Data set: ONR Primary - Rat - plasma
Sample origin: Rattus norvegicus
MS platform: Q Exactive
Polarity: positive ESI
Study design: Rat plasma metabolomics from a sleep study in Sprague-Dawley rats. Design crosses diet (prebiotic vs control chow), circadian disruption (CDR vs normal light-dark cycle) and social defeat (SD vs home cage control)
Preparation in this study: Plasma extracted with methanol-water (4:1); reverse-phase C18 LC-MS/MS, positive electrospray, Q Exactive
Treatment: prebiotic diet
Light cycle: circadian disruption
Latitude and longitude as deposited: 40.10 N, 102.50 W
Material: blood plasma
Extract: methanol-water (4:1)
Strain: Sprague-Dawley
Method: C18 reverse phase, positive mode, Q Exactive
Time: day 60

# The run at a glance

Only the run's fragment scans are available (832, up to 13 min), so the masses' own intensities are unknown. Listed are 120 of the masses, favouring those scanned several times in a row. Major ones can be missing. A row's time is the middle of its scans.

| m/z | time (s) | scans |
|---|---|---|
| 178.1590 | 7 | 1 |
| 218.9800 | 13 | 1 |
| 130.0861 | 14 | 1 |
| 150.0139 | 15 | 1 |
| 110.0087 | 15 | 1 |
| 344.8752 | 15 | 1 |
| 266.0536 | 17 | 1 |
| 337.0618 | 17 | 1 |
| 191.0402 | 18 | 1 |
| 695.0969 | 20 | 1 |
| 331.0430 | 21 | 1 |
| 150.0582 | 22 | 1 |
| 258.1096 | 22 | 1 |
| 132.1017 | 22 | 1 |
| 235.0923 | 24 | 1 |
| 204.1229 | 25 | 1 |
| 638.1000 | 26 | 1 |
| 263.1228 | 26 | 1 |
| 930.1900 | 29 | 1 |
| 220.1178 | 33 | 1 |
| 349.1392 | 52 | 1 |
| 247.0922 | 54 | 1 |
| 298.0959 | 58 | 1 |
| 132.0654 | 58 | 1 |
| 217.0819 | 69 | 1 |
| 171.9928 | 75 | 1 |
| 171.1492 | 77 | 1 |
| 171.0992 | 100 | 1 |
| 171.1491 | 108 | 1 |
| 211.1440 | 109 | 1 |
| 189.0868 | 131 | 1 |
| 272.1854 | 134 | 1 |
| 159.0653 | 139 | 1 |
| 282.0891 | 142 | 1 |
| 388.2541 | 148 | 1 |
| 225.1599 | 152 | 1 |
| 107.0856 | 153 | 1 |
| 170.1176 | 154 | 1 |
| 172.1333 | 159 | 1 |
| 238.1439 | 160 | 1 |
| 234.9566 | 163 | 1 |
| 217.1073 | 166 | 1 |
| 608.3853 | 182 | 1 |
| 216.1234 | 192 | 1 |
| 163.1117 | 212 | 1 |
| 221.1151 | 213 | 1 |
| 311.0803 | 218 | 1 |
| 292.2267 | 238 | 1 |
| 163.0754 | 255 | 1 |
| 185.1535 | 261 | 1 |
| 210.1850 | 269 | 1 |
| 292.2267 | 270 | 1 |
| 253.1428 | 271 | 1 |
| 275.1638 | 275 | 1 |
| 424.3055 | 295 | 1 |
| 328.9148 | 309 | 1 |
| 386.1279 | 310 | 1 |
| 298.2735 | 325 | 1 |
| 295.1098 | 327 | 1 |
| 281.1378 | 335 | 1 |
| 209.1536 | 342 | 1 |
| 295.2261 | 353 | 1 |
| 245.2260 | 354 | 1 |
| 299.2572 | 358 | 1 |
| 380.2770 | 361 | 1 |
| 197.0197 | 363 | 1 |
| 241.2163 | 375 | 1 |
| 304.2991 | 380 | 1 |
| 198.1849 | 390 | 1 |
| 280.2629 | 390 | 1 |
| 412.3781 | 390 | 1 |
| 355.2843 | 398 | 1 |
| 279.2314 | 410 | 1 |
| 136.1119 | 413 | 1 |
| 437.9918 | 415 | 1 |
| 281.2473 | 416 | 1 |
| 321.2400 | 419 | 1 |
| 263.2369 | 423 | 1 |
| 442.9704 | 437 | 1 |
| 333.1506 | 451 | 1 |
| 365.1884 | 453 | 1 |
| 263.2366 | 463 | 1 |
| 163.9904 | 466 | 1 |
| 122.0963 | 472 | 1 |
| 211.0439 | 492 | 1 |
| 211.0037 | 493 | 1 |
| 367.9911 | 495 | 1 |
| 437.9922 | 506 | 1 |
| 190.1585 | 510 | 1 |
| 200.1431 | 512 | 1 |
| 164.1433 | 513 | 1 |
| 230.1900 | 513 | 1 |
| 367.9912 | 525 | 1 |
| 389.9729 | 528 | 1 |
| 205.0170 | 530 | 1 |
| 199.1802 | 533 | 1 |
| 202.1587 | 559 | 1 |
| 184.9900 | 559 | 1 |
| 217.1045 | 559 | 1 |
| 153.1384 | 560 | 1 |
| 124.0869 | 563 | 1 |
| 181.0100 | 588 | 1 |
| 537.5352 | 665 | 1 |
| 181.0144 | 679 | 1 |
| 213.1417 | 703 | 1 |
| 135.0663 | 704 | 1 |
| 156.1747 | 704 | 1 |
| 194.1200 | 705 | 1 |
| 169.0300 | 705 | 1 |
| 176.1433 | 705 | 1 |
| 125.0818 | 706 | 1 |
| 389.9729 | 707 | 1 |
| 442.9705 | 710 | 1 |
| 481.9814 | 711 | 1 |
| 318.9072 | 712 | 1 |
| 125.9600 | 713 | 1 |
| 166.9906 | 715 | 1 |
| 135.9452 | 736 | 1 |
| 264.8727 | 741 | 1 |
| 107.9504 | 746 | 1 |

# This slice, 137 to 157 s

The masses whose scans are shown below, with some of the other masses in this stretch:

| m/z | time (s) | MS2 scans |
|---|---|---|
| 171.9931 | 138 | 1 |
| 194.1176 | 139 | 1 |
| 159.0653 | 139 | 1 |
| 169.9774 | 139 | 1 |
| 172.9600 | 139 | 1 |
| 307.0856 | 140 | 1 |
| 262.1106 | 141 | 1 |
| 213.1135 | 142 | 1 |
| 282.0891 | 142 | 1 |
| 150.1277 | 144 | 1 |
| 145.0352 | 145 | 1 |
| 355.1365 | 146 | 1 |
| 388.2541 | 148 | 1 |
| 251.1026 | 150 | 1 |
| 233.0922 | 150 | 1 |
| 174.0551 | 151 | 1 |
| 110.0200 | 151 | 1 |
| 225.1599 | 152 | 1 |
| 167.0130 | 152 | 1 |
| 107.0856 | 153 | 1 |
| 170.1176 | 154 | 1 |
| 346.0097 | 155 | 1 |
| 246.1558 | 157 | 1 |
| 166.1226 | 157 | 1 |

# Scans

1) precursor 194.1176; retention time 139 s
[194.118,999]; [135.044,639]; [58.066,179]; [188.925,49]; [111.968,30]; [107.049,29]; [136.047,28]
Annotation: [M]+ of C11H16NO2; a weak lead is (4-carboxyphenyl)methyl-trimethylazanium, C[N+](C)(C)Cc1ccc(C(=O)O)cc1 or something close to it. (p = 0.52).
Peak assignments: 194.118: C11H16NO2+ (precursor) | 135.044: C8H7O2+ | 107.049: C7H7O+ | 58.066: C3H8N+
Ranked candidates for C11H16NO2 [M]+: (4-carboxyphenyl)methyl-trimethylazanium, C[N+](C)(C)Cc1ccc(C(=O)O)cc1 (41%) | (3-carboxyphenyl)methyl-trimethylazanium, C[N+](C)(C)Cc1cccc(C(=O)O)c1 (6%) | none of these (53%)

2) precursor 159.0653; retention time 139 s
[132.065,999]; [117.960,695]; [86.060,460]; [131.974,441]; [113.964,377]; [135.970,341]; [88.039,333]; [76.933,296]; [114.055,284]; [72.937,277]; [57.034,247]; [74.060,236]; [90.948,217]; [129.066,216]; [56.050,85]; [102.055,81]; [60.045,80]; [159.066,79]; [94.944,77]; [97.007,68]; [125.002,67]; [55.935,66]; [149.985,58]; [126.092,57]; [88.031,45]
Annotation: Reads as inorganic or metal-containing ion. A better scan would help confirm this. (p = 0.78)

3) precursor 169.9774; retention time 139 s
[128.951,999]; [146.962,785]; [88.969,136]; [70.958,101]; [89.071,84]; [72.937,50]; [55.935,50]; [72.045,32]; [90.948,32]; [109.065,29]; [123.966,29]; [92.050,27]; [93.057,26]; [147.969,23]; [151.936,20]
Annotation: Reads as inorganic or metal-containing ion. (p = 0.80)

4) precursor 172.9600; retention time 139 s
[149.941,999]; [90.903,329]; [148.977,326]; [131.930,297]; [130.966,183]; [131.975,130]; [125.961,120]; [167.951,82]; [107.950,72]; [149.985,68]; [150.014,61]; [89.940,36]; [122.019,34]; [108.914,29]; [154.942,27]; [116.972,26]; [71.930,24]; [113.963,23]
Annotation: Reads as inorganic or metal-containing ion. (p = 0.80)

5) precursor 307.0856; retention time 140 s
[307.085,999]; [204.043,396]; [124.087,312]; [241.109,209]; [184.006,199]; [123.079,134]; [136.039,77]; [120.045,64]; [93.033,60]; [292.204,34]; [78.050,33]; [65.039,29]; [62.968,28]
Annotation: [M+H]+ of C13H14N4O3S, probably Cc1cc(C)nc(NS(=O)(=O)c2ccc(NC=O)cc2)n1. (p = 0.72).
Peak assignments: 307.085: C13H15N4O3S+ (precursor) | 241.109: C13H13N4O+ | 204.043: C6H10N3O3S+ | 184.006: C7H6NO3S+ (piece *S(=O)(=O)c1ccc(NC=O)cc1) | 136.039: C7H6NO2+ | 124.087: C6H10N3+ (piece *Nc1nc(C)cc(C)n1) | 123.079: C6H9N3+• | 120.045: C7H6NO+ (piece *c1ccc(NC=O)cc1) | 93.033: C6H5O+ | 65.039: C5H5+
Ranked candidates for C13H14N4O3S [M+H]+: Cc1cc(C)nc(NS(=O)(=O)c2ccc(NC=O)cc2)n1 (72%) | none of these (28%)

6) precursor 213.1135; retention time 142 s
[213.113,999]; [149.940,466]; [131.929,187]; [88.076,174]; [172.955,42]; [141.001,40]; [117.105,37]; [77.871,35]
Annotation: Reads as inorganic or metal-containing ion. A better scan would help confirm this. (p = 0.78)

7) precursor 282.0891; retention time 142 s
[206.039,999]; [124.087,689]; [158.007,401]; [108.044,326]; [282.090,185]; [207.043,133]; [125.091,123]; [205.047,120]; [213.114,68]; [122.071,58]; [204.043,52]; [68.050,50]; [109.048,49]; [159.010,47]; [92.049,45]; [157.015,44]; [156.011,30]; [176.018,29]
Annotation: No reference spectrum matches. No confident formula.

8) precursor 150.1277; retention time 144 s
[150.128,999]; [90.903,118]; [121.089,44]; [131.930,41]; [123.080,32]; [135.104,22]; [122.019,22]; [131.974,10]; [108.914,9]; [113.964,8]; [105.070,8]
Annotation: The ion is C10H16N+.

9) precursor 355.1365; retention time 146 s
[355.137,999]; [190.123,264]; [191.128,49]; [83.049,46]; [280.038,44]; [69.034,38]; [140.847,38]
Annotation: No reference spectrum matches. No confident formula.

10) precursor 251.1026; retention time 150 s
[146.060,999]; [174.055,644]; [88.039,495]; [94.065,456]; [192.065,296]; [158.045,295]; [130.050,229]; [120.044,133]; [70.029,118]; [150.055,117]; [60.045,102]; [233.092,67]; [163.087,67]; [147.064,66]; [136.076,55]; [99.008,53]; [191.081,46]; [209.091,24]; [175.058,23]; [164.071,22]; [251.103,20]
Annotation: Level 2: C12H14N2O4 | [M+H]+ | CC(=O)NC(CC(=O)c1ccccc1N)C(=O)O Stereochemistry is not determined.
Peak assignments: 251.103: C12H15N2O4+ (precursor) | 233.092: C12H13N2O3+ | 209.091: C10H13N2O3+ | 192.065: C10H10NO3+ (piece *C(CC(=O)c1ccccc1N)C(=O)O) | 191.081: C10H11N2O2+ | 174.055: C10H8NO2+ | 164.071: C9H10NO2+ | 163.087: C9H11N2O+ | 158.045: C6H8NO4+ (piece *C(=O)CC(NC(C)=O)C(=O)O) | 150.055: C8H8NO2+ | 146.060: C9H8NO+ | 136.076: C8H10NO+ (piece *CC(=O)c1ccccc1N) | 130.050: C5H8NO3+ (piece *CC(NC(C)=O)C(=O)O) | 120.044: C7H6NO+ (piece *C(=O)c1ccccc1N) | 99.008: C4H3O3+ | 94.065: C6H8N+ (piece *c1ccccc1N) | 88.039: C3H6NO2+ | 70.029: C3H4NO+ | 60.045: C2H6NO+

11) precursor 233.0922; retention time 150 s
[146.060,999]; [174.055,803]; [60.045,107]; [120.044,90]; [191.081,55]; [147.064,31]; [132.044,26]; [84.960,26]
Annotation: Appears at about the same time as scan 10, and together they fit one molecule, C12H14N2O4, as [M+H]+ there and [M+H-H2O]+ here. So this ion is probably C12H13N2O3+.
Peak assignments: 191.081: C10H11N2O2+ | 174.055: C10H8NO2+ | 146.060: C9H8NO+ | 120.044: C7H6NO+ | 60.045: C2H6NO+
Ranked candidates: CC(=O)NC1CC(=O)c2ccccc2NC1=O as [M+H]+ (in silico) (16%) | CC(=O)NC(=O)Cc1c[nH]c2ccc(O)cc12 as [M+H]+ (in silico) (5%) | 2-acetamido-4-(2-aminophenyl)-4-oxobutanoic acid, CC(=O)NC(CC(=O)c1ccccc1N)C(=O)O as [M+H-H2O]+ (4%) | none of these (75%)

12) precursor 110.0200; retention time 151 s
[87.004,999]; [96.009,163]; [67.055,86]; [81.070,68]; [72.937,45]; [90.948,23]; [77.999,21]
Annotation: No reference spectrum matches. No confident formula.

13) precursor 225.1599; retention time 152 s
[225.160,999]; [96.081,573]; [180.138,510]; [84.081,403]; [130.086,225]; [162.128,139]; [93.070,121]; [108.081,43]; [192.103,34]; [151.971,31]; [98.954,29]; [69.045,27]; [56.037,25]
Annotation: Tentatively 2-amino-6-(2,5-dimethylpyrrol-1-yl)hexanoic acid, Cc1ccc(C)n1CCCCC(N)C(=O)O (C12H20N2O2, [M+H]+). (p = 0.69). Class: Carboxylic acids and derivatives.
Peak assignments: 225.160: C12H21N2O2+ (precursor) | 180.138: C11H18NO+ | 162.128: C11H16N+ | 130.086: C6H12NO2+ | 108.081: C7H10N+ | 96.081: C6H10N+ | 93.070: C7H9+ | 84.081: C5H10N+ | 69.045: C3H5N2+
Ranked candidates for C12H20N2O2 [M+H]+: 2-amino-6-(2,5-dimethylpyrrol-1-yl)hexanoic acid, Cc1ccc(C)n1CCCCC(N)C(=O)O (69%) | none of these (31%)

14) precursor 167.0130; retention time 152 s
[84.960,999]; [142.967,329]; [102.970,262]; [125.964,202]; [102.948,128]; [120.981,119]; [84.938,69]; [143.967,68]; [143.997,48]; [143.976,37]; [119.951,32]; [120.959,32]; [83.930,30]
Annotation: Reads as inorganic or metal-containing ion. (p = 0.80)

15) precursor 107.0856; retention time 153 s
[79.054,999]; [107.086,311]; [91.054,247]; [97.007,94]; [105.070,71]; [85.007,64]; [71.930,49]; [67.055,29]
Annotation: Best ion formula, uncertain: C8H11+. (p = 0.82).
Peak assignments: 107.086: C8H11+ (precursor) | 91.054: C7H7+ | 79.054: C6H7+

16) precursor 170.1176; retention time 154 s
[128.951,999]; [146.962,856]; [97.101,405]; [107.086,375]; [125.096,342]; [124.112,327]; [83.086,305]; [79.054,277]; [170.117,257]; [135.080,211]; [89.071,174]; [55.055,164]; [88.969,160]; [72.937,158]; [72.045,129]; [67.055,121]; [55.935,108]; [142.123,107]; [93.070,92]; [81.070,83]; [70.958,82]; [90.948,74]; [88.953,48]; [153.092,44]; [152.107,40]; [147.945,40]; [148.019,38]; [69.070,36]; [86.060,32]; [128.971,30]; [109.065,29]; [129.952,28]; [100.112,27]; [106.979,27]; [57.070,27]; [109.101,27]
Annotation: The ion is C9H16NO2+. (p = 0.99).
Peak assignments: 170.117: C9H16NO2+ (precursor) | 153.092: C9H13O2+ | 152.107: C9H14NO+ | 142.123: C8H16NO+ | 135.080: C9H11O+ | 125.096: C8H13O+ | 124.112: C8H14N+ | 107.086: C8H11+ | 97.101: C7H13+ | 93.070: C7H9+ | 83.086: C6H11+ | 81.070: C6H9+ | 79.054: C6H7+ | 72.045: C3H6NO+ | 67.055: C5H7+ | 55.055: C4H7+

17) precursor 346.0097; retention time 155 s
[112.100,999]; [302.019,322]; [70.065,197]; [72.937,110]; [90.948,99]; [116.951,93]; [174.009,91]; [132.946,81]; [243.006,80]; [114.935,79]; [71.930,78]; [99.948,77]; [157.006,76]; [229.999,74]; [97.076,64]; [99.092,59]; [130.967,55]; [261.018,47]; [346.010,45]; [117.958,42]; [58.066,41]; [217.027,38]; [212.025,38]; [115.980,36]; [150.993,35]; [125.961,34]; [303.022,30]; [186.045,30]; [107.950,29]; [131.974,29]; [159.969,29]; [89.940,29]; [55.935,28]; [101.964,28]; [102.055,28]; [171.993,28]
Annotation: Probably not a sample metabolite as such: iron adduct ion, FeC10H14N2O8+. (p = 0.67)

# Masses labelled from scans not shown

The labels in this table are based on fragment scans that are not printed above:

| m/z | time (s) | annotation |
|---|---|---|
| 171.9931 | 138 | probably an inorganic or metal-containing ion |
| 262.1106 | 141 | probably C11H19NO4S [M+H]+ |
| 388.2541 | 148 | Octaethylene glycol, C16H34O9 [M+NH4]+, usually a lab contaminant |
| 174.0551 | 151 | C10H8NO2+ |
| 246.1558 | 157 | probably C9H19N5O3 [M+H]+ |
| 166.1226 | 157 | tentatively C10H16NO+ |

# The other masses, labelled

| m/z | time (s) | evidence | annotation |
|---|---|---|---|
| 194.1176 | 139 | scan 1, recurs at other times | tentatively (4-carboxyphenyl)methyl-trimethylazanium or an isomer, C11H16NO2 [M]+, usually a lab contaminant (perhaps background, or a peak's tail) |
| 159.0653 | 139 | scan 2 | probably an inorganic or metal-containing ion |
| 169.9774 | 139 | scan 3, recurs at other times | probably an inorganic or metal-containing ion (perhaps background, or a peak's tail) |
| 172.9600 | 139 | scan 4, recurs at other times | probably an inorganic or metal-containing ion (perhaps background, or a peak's tail) |
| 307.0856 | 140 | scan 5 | likely Cc1cc(C)nc(NS(=O)(=O)c2ccc(NC=O)cc2)n1, C13H14N4O3S [M+H]+ |
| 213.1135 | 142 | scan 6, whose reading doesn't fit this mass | no label |
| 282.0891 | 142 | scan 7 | no label |
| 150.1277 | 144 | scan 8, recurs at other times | probably C10H16N+ (perhaps background, or a peak's tail) |
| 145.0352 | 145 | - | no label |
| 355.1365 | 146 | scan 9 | no label |
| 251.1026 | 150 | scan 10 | putatively CC(=O)NC(CC(=O)c1ccccc1N)C(=O)O, C12H14N2O4 [M+H]+ |
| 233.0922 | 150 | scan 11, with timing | probably [M+H-H2O]+ of the molecule that gives 251.1026 (putatively CC(=O)NC(CC(=O)c1ccccc1N)C(=O)O) |
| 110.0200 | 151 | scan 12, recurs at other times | no label (perhaps background, or a peak's tail) |
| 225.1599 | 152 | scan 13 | tentatively 2-amino-6-(2,5-dimethylpyrrol-1-yl)hexanoic acid, C12H20N2O2 [M+H]+ |
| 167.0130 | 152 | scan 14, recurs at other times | probably an inorganic or metal-containing ion (perhaps background, or a peak's tail) |
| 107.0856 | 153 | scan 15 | tentatively C8H11+ |
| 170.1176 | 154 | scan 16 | C9H16NO2+ |
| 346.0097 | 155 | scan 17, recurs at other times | probably an iron adduct ion (perhaps background, or a peak's tail) |

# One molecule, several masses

- At 150 s, 2 masses probably come from one molecule, putatively CC(=O)NC(CC(=O)c1ccccc1N)C(=O)O (C12H14N2O4): 251.1026 [M+H]+ and 233.0922 [M+H-H2O]+.